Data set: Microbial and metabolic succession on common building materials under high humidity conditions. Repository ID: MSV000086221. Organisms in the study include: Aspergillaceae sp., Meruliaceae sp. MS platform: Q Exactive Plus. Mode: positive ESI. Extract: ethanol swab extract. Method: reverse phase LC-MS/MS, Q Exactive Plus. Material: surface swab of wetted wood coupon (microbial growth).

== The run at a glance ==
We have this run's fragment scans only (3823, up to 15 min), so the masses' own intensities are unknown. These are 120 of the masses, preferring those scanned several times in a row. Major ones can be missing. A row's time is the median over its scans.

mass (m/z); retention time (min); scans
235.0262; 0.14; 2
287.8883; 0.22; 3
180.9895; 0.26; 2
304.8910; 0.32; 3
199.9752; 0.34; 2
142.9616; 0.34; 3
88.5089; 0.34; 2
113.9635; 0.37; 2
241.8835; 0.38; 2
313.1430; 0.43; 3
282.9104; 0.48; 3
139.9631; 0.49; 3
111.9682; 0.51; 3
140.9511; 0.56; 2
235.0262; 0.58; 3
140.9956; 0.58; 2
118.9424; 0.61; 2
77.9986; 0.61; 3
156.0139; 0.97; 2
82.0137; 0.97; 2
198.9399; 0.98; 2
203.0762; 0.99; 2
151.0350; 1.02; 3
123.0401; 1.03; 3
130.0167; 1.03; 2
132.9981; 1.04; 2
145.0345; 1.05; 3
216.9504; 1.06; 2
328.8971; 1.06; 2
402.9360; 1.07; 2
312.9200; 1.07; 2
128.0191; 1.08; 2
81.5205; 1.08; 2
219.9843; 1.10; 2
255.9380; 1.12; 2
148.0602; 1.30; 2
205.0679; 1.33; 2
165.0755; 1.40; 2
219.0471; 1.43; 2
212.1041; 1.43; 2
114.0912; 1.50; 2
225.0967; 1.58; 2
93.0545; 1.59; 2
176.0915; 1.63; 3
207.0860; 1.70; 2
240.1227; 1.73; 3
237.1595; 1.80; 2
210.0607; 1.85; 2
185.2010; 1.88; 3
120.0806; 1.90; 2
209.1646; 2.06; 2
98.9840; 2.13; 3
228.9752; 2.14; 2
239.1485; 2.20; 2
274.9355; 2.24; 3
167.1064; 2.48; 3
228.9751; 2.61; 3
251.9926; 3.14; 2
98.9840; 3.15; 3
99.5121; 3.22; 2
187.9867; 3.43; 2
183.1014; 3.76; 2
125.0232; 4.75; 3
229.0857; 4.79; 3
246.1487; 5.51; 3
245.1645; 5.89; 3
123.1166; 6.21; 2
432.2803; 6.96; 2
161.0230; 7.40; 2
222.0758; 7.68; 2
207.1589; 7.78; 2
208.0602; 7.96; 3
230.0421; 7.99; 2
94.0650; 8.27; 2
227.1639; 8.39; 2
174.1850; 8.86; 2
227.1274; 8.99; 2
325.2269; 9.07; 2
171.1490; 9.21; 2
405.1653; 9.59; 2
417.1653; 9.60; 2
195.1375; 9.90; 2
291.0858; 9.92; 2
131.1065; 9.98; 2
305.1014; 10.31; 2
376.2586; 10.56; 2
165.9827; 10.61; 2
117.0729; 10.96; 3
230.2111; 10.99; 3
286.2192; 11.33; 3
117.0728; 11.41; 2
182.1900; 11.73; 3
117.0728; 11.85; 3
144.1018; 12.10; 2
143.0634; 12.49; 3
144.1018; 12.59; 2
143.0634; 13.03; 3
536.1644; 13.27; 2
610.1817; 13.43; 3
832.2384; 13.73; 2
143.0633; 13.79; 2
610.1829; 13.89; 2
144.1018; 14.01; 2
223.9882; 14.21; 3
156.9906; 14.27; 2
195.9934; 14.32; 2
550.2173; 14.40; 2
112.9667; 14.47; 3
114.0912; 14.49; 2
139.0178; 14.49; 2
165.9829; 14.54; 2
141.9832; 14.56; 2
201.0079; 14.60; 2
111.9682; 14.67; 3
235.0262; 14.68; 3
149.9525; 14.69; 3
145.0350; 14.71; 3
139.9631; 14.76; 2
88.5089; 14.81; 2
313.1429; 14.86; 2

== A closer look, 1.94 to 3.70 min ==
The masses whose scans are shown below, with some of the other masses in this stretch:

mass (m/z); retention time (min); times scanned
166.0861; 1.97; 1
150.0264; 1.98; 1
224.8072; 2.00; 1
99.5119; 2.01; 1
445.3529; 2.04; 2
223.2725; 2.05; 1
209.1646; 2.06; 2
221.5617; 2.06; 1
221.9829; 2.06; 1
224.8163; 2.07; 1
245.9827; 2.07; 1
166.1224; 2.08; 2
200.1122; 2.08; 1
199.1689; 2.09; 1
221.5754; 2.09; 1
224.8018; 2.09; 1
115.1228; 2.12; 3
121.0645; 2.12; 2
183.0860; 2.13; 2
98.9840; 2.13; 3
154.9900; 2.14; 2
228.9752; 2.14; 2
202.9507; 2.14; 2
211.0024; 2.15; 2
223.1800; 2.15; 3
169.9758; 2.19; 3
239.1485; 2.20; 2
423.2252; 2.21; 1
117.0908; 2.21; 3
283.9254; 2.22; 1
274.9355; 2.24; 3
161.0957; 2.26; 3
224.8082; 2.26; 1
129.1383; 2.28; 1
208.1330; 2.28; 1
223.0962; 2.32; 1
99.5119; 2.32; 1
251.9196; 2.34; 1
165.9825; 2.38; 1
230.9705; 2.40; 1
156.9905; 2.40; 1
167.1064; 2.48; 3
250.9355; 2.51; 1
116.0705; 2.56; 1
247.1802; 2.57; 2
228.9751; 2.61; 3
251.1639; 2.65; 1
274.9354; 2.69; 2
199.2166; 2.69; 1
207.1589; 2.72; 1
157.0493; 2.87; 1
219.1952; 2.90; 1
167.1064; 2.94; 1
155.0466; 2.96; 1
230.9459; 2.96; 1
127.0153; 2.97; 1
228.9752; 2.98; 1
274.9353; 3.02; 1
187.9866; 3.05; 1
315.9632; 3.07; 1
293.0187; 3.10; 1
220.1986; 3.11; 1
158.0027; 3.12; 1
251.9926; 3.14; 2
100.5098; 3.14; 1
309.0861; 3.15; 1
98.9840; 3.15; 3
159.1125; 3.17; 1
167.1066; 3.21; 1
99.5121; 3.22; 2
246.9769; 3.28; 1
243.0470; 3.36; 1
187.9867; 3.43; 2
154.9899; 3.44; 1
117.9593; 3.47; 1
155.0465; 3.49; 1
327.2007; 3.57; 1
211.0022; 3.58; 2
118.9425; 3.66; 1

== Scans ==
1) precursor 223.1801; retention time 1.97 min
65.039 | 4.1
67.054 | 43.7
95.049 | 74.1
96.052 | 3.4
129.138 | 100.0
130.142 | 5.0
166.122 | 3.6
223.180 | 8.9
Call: Ion formula C13H23N2O+; adduct and structure open. Confidence 0.99.
Peaks: 65.039 C5H5+ | 67.054 C5H7+ | 95.049 C6H7O+ | 129.138 C7H17N2+ (C6H6O lost) | 223.180 C13H23N2O+ (precursor)

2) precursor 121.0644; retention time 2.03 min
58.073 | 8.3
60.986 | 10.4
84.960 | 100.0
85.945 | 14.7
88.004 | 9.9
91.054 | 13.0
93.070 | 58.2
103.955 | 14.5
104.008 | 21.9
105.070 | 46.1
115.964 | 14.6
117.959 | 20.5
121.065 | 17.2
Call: Ion formula C8H9O+; adduct and structure open. This scan alone may not settle the call. Some main peaks are unassigned, so the spectrum may be mixed.

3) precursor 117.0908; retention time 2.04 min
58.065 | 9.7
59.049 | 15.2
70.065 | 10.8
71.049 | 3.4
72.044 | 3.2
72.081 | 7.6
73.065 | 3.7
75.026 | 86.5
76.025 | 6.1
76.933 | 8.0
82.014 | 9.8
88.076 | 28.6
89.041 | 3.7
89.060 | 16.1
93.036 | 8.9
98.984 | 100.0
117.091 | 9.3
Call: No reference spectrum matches. No formula scored well. Losses from the precursor: C2H4 to 89.060. Small ions: 89.060 C4H9O2+, 88.076 C4H10NO+, 72.081 C4H10N+, 70.065 C4H8N+, 59.049 C3H7O+, 58.065 C3H8N+.

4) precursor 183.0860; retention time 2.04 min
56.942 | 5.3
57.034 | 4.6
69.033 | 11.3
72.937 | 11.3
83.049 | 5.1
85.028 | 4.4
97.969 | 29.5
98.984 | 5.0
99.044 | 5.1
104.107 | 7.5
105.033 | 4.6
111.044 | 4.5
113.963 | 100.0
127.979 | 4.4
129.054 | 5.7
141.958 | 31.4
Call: Ion formula C6H15O6+; adduct and structure open. Some main peaks are unassigned, so the spectrum may be mixed.

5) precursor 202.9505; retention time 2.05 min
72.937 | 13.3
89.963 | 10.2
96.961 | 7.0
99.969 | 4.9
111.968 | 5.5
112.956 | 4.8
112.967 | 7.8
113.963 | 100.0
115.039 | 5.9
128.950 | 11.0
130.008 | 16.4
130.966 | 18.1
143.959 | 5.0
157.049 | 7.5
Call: Likely inorganic or metal-containing ion. Confidence 0.80.

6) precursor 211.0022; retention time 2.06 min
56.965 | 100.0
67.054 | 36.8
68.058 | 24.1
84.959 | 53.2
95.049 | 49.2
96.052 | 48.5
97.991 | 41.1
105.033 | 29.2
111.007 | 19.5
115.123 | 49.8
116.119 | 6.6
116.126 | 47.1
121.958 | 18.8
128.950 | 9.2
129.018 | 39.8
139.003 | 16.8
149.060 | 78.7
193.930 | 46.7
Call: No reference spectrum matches. No formula scored well.

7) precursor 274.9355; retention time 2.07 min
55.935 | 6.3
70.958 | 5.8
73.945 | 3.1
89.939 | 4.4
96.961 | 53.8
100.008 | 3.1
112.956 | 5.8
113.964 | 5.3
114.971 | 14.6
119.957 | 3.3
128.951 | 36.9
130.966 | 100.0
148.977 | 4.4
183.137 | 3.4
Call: Likely inorganic or metal-containing ion. Confidence 0.80.

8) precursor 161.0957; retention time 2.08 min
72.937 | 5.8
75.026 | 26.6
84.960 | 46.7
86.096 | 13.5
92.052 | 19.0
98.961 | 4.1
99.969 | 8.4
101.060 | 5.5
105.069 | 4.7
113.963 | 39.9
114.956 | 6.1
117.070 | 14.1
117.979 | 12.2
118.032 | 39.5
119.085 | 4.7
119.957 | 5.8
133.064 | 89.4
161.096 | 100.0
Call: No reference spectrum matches. No formula scored well. Losses from the precursor: C2H4 to 133.064. Small ions: 119.085 C9H11+, 117.070 C9H9+, 105.069 C8H9+, 86.096 C5H12N+.

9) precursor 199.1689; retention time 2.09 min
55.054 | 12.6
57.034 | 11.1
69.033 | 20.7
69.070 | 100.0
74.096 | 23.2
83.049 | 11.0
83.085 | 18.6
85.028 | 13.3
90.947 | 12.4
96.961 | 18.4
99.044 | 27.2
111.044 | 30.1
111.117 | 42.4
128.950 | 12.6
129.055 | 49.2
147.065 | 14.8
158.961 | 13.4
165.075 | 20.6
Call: Ion formula C12H23O2+; adduct and structure open. Confidence 0.99.
Possible structures for C12H22O2 [M+H]+ (probability): 5-Dodecanolide, CCCCCCCC1CCCC(=O)O1: 0.04 | Citronellyloxyacetaldehyde, CC(C)=CCCC(C)CCOCC=O: 0.03 | Citronellyl acetate, CC(=O)OCCC(C)CCC=C(C)C: 0.03 | not listed: 0.90
Peaks: 55.054 C4H7+ | 57.034 C3H5O+ | 69.033 C4H5O+ | 69.070 C5H9+ | 83.049 C5H7O+ | 83.085 C6H11+ | 85.028 C4H5O2+ | 99.044 C5H7O2+ | 111.117 C8H15+ (C4H8O2 lost)

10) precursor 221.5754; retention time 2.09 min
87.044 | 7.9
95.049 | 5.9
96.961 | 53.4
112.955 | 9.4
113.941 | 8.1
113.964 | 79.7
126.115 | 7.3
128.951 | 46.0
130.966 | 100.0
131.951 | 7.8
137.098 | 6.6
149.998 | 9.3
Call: Likely inorganic or metal-containing ion. Confidence 0.65.

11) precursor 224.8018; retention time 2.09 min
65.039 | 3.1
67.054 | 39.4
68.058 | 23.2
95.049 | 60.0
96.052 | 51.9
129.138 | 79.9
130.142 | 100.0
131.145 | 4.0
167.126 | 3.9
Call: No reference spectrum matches. No formula scored well.

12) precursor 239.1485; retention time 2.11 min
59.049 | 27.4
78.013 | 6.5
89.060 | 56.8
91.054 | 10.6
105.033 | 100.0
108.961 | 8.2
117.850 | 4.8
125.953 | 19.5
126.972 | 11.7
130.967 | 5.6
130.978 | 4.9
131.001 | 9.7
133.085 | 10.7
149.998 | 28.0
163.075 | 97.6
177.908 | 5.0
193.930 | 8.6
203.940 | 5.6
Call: Likely pentaethylene glycol, OCCOCCOCCOCCOCCO (C10H22O6, [M+H]+). Confidence 0.81. Likely class: Organooxygen compounds. This scan alone may not settle the call.
Possible structures for C10H22O6 [M+H]+ (probability): pentaethylene glycol, OCCOCCOCCOCCOCCO: 0.81 | not listed: 0.19
Peaks: 59.049 C3H7O+ | 89.060 C4H9O2+ (*CCOCCO) | 91.054 C7H7+ | 105.033 C7H5O+ | 133.085 C6H13O3+ (*CCOCCOCCO)

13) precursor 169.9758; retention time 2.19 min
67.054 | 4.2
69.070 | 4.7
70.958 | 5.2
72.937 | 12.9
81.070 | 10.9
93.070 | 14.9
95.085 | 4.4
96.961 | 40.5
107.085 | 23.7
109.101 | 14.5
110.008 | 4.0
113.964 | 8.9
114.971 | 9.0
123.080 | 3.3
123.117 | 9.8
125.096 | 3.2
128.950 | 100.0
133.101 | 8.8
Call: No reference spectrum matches. No formula scored well.

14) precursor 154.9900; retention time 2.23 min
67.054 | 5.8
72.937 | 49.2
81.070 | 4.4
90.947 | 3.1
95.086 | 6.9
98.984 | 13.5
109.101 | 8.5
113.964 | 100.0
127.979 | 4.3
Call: Likely inorganic or metal-containing ion. Confidence 0.80.

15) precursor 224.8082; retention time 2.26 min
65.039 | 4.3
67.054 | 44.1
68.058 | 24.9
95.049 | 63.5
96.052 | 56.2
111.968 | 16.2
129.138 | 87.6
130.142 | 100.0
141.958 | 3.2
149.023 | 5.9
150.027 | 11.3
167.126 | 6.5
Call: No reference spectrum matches. No formula scored well.

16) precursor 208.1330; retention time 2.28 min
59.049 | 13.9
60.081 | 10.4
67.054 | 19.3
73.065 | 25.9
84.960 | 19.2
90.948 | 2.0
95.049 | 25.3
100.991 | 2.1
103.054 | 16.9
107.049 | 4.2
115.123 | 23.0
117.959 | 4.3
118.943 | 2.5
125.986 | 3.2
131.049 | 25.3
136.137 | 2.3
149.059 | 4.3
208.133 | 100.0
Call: Ion formula C12H18NO2+; adduct and structure open. Confidence 0.98.
Peaks: 59.049 C3H7O+ | 60.081 C3H10N+ | 67.054 C5H7+ | 73.065 C4H9O+ | 95.049 C6H7O+ | 103.054 C8H7+ | 107.049 C7H7O+ | 131.049 C9H7O+ | 149.059 C9H9O2+ (C3H9N lost) | 208.133 C12H18NO2+ (precursor)

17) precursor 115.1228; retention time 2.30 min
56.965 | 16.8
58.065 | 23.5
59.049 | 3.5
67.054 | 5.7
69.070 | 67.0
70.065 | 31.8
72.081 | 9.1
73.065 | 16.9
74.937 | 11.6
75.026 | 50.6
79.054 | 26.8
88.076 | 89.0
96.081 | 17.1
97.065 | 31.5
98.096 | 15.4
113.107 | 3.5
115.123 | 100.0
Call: Ion formula C6H15N2+; adduct and structure open.

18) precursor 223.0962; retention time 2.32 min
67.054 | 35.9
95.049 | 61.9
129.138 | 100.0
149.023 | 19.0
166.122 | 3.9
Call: Tentative composition C12H15O4+. Confidence 0.70.
Possible structures for C12H14O4 [M+H]+ (probability): [(2E,4E)-hexa-2,4-dienoyl] (2E,4E)-hexa-2,4-dieneperoxoate, CC=CC=CC(=O)OOC(=O)C=CC=CC: 0.49 | not listed: 0.51
Peaks: 67.054 C5H7+ | 95.049 C6H7O+ | 149.023 C8H5O3+ (C4H10O lost)

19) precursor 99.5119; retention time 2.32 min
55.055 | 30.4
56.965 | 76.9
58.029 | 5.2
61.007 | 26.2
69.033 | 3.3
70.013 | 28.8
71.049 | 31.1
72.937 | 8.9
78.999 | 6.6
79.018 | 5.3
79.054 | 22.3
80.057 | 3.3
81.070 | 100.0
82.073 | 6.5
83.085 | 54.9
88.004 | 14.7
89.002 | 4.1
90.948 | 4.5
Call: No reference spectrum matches. No formula scored well.

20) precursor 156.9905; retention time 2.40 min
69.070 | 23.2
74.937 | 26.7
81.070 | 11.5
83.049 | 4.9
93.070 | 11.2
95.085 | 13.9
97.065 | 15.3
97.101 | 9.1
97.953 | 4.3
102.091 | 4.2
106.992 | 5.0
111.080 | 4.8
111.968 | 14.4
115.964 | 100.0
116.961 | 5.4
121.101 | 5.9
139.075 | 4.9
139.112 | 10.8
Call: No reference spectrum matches. No formula scored well. Losses from the precursor: CH3NO to 111.968.

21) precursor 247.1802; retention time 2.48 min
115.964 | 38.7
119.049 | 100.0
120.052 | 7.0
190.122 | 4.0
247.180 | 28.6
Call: C15H23N2O+; most likely C15H22N2O as [M+H]+. No structure assigned. Confidence 0.95. Likely class: Benzene and substituted derivatives.
Peaks: 119.049 C8H7O+ | 247.180 C15H23N2O+ (precursor)

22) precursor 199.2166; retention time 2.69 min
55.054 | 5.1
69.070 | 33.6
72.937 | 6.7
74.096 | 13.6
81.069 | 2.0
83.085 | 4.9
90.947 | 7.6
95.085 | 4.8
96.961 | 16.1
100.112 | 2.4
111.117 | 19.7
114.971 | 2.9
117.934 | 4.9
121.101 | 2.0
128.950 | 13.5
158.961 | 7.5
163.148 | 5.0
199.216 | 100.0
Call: C12H27N2+; most likely C12H26N2 as [M+H]+. No structure assigned. Confidence 0.90.
Peaks: 55.054 C4H7+ | 69.070 C5H9+ | 74.096 C4H12N+ | 81.069 C6H9+ | 83.085 C6H11+ | 95.085 C7H11+ | 100.112 C6H14N+ (C6H13N lost) | 111.117 C8H15+ (C4H12N2 lost) | 199.216 C12H27N2+ (precursor)

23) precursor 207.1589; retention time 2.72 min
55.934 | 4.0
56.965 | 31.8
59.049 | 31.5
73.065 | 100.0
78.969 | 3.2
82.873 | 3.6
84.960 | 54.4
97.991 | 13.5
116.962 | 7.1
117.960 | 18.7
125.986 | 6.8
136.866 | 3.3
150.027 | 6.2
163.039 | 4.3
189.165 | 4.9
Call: C10H23O4+; most likely C10H22O4 as [M+H]+. No structure assigned. Confidence 0.93. Likely class: Organooxygen compounds.
Possible structures for C10H22O4 [M+H]+ (probability): COCC(C)OCC(C)OCC(C)O: 0.18 | 2-[2-(2-methoxypropoxy)propoxy]propan-1-ol, COC(C)COC(C)COC(C)CO: 0.04 | 1-[2-(2-methoxypropoxy)propoxy]propan-2-ol, COC(C)COC(C)COCC(C)O: 0.03 | not listed: 0.75
Peaks: 59.049 C3H7O+ | 73.065 C4H9O+

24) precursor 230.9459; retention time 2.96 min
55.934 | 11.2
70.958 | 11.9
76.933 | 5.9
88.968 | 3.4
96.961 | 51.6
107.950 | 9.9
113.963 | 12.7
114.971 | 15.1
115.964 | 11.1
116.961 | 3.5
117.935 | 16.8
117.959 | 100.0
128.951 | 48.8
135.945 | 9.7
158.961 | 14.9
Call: Likely inorganic or metal-containing ion. Confidence 0.80.

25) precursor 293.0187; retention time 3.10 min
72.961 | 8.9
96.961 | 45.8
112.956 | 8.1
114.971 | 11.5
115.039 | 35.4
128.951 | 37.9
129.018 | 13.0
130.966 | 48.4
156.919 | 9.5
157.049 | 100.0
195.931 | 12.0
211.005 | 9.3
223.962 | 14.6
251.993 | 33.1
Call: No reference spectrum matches. Formula candidates: C8H15KO7P+, score 0.13. Losses from the precursor: C6H10O5 to 130.966. Small ions: 115.039 C5H7O3+.

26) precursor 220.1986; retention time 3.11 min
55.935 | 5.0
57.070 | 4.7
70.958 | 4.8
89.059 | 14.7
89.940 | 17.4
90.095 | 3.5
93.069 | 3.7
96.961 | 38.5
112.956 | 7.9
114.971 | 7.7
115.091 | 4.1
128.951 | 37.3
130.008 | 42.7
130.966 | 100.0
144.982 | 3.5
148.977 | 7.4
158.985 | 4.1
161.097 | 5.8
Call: Tentative composition C12H27O3+. The selected precursor is its M+1 isotope peak.

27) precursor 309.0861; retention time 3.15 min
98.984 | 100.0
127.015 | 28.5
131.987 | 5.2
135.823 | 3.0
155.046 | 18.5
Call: Ion formula C8H23O8P2+; adduct and structure open. Confidence 0.95. Likely class: Organic phosphoric acids and derivatives.
Peaks: 98.984 H4O4P+ | 127.015 C2H8O4P+ | 155.046 C4H12O4P+

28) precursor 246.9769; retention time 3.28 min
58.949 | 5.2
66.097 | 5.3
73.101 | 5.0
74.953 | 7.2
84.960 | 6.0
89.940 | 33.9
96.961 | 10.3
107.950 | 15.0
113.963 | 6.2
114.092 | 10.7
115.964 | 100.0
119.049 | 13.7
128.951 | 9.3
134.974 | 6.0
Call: Likely inorganic or metal-containing ion. Confidence 0.65.

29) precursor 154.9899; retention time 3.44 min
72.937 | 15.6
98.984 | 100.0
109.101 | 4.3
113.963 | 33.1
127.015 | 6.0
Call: Likely inorganic or metal-containing ion. Confidence 0.80.

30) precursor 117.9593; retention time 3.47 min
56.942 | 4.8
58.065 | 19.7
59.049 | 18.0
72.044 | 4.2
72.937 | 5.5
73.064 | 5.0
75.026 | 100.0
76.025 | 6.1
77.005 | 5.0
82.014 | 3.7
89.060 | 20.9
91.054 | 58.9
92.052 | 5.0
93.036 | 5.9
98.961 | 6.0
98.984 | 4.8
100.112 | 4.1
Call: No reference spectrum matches. No formula scored well.

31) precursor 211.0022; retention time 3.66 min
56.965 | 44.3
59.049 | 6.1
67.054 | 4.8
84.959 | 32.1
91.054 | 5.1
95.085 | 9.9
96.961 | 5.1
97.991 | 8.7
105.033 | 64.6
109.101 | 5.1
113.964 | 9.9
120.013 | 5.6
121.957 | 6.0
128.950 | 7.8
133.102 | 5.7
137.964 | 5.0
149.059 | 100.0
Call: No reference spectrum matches. No formula scored well. Small ions: 59.049 C3H7O+.

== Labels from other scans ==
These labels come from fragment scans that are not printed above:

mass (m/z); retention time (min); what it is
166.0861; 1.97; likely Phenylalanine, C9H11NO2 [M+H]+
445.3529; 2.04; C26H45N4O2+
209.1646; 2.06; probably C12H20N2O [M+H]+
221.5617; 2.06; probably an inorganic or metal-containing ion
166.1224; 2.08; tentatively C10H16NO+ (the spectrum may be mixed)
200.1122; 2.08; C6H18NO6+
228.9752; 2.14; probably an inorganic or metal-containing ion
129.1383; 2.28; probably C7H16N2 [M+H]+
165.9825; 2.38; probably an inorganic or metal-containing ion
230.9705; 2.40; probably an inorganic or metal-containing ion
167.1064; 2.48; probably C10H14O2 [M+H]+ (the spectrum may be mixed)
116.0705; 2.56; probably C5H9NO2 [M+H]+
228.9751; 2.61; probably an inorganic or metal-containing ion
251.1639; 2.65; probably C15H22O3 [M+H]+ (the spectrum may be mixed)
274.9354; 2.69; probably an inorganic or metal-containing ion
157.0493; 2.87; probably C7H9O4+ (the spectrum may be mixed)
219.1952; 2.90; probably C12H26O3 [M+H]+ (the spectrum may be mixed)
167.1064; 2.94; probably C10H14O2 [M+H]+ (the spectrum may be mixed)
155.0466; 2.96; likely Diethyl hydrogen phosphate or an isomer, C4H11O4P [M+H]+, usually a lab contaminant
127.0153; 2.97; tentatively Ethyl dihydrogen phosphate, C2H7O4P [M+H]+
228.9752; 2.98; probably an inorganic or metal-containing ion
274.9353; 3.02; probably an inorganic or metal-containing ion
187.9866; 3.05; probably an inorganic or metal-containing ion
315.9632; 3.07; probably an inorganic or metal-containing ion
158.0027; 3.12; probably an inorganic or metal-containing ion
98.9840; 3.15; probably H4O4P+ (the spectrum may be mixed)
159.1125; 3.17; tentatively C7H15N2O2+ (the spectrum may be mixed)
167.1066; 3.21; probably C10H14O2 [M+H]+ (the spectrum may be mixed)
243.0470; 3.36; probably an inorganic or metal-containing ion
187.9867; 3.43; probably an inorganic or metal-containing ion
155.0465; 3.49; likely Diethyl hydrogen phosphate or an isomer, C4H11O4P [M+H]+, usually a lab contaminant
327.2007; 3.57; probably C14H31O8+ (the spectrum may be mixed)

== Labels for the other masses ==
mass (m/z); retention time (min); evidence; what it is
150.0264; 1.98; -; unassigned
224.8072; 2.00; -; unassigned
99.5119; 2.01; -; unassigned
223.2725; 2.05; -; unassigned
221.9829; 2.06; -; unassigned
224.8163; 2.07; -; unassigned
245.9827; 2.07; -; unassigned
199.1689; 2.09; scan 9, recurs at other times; C12H23O2+ (perhaps background, or a peak's tail)
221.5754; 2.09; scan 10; probably an inorganic or metal-containing ion
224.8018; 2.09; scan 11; unassigned
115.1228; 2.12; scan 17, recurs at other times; probably C6H15N2+ (perhaps background, or a peak's tail)
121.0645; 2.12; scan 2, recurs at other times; probably C8H9O+ (the spectrum may be mixed) (perhaps background, or a peak's tail)
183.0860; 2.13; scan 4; probably C6H15O6+ (the spectrum may be mixed)
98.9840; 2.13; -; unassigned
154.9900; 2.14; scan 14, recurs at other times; probably an inorganic or metal-containing ion (perhaps background, or a peak's tail)
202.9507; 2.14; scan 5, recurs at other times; probably an inorganic or metal-containing ion (perhaps background, or a peak's tail)
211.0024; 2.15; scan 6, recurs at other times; unassigned (perhaps background, or a peak's tail)
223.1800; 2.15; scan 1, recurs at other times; C13H23N2O+ (perhaps background, or a peak's tail)
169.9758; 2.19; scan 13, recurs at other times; unassigned (perhaps background, or a peak's tail)
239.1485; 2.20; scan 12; likely pentaethylene glycol, C10H22O6 [M+H]+, usually a lab contaminant
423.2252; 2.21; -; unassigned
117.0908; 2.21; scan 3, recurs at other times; unassigned (perhaps background, or a peak's tail)
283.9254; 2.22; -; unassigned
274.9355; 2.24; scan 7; probably an inorganic or metal-containing ion
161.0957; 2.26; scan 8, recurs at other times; unassigned (perhaps background, or a peak's tail)
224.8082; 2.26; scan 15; unassigned
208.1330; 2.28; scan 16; C12H18NO2+
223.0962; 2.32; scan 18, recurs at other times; tentatively C12H15O4+ (perhaps background, or a peak's tail)
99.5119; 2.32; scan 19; unassigned
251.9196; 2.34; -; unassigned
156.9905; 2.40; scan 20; unassigned
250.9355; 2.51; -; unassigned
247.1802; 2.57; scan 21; probably C15H22N2O [M+H]+
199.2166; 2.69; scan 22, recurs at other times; probably C12H26N2 [M+H]+ (perhaps background, or a peak's tail)
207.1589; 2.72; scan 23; probably C10H22O4 [M+H]+
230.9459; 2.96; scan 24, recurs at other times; probably an inorganic or metal-containing ion (perhaps background, or a peak's tail)
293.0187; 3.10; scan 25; unassigned
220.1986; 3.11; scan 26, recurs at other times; perhaps an isotope peak of C12H27O3+ (perhaps background, or a peak's tail)
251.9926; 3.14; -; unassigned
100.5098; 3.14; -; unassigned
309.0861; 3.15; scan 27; C8H23O8P2+
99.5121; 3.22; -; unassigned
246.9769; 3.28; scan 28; probably an inorganic or metal-containing ion
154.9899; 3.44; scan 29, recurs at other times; probably an inorganic or metal-containing ion (perhaps background, or a peak's tail)
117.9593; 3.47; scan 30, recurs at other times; unassigned (perhaps background, or a peak's tail)
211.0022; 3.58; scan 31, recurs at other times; unassigned (perhaps background, or a peak's tail)
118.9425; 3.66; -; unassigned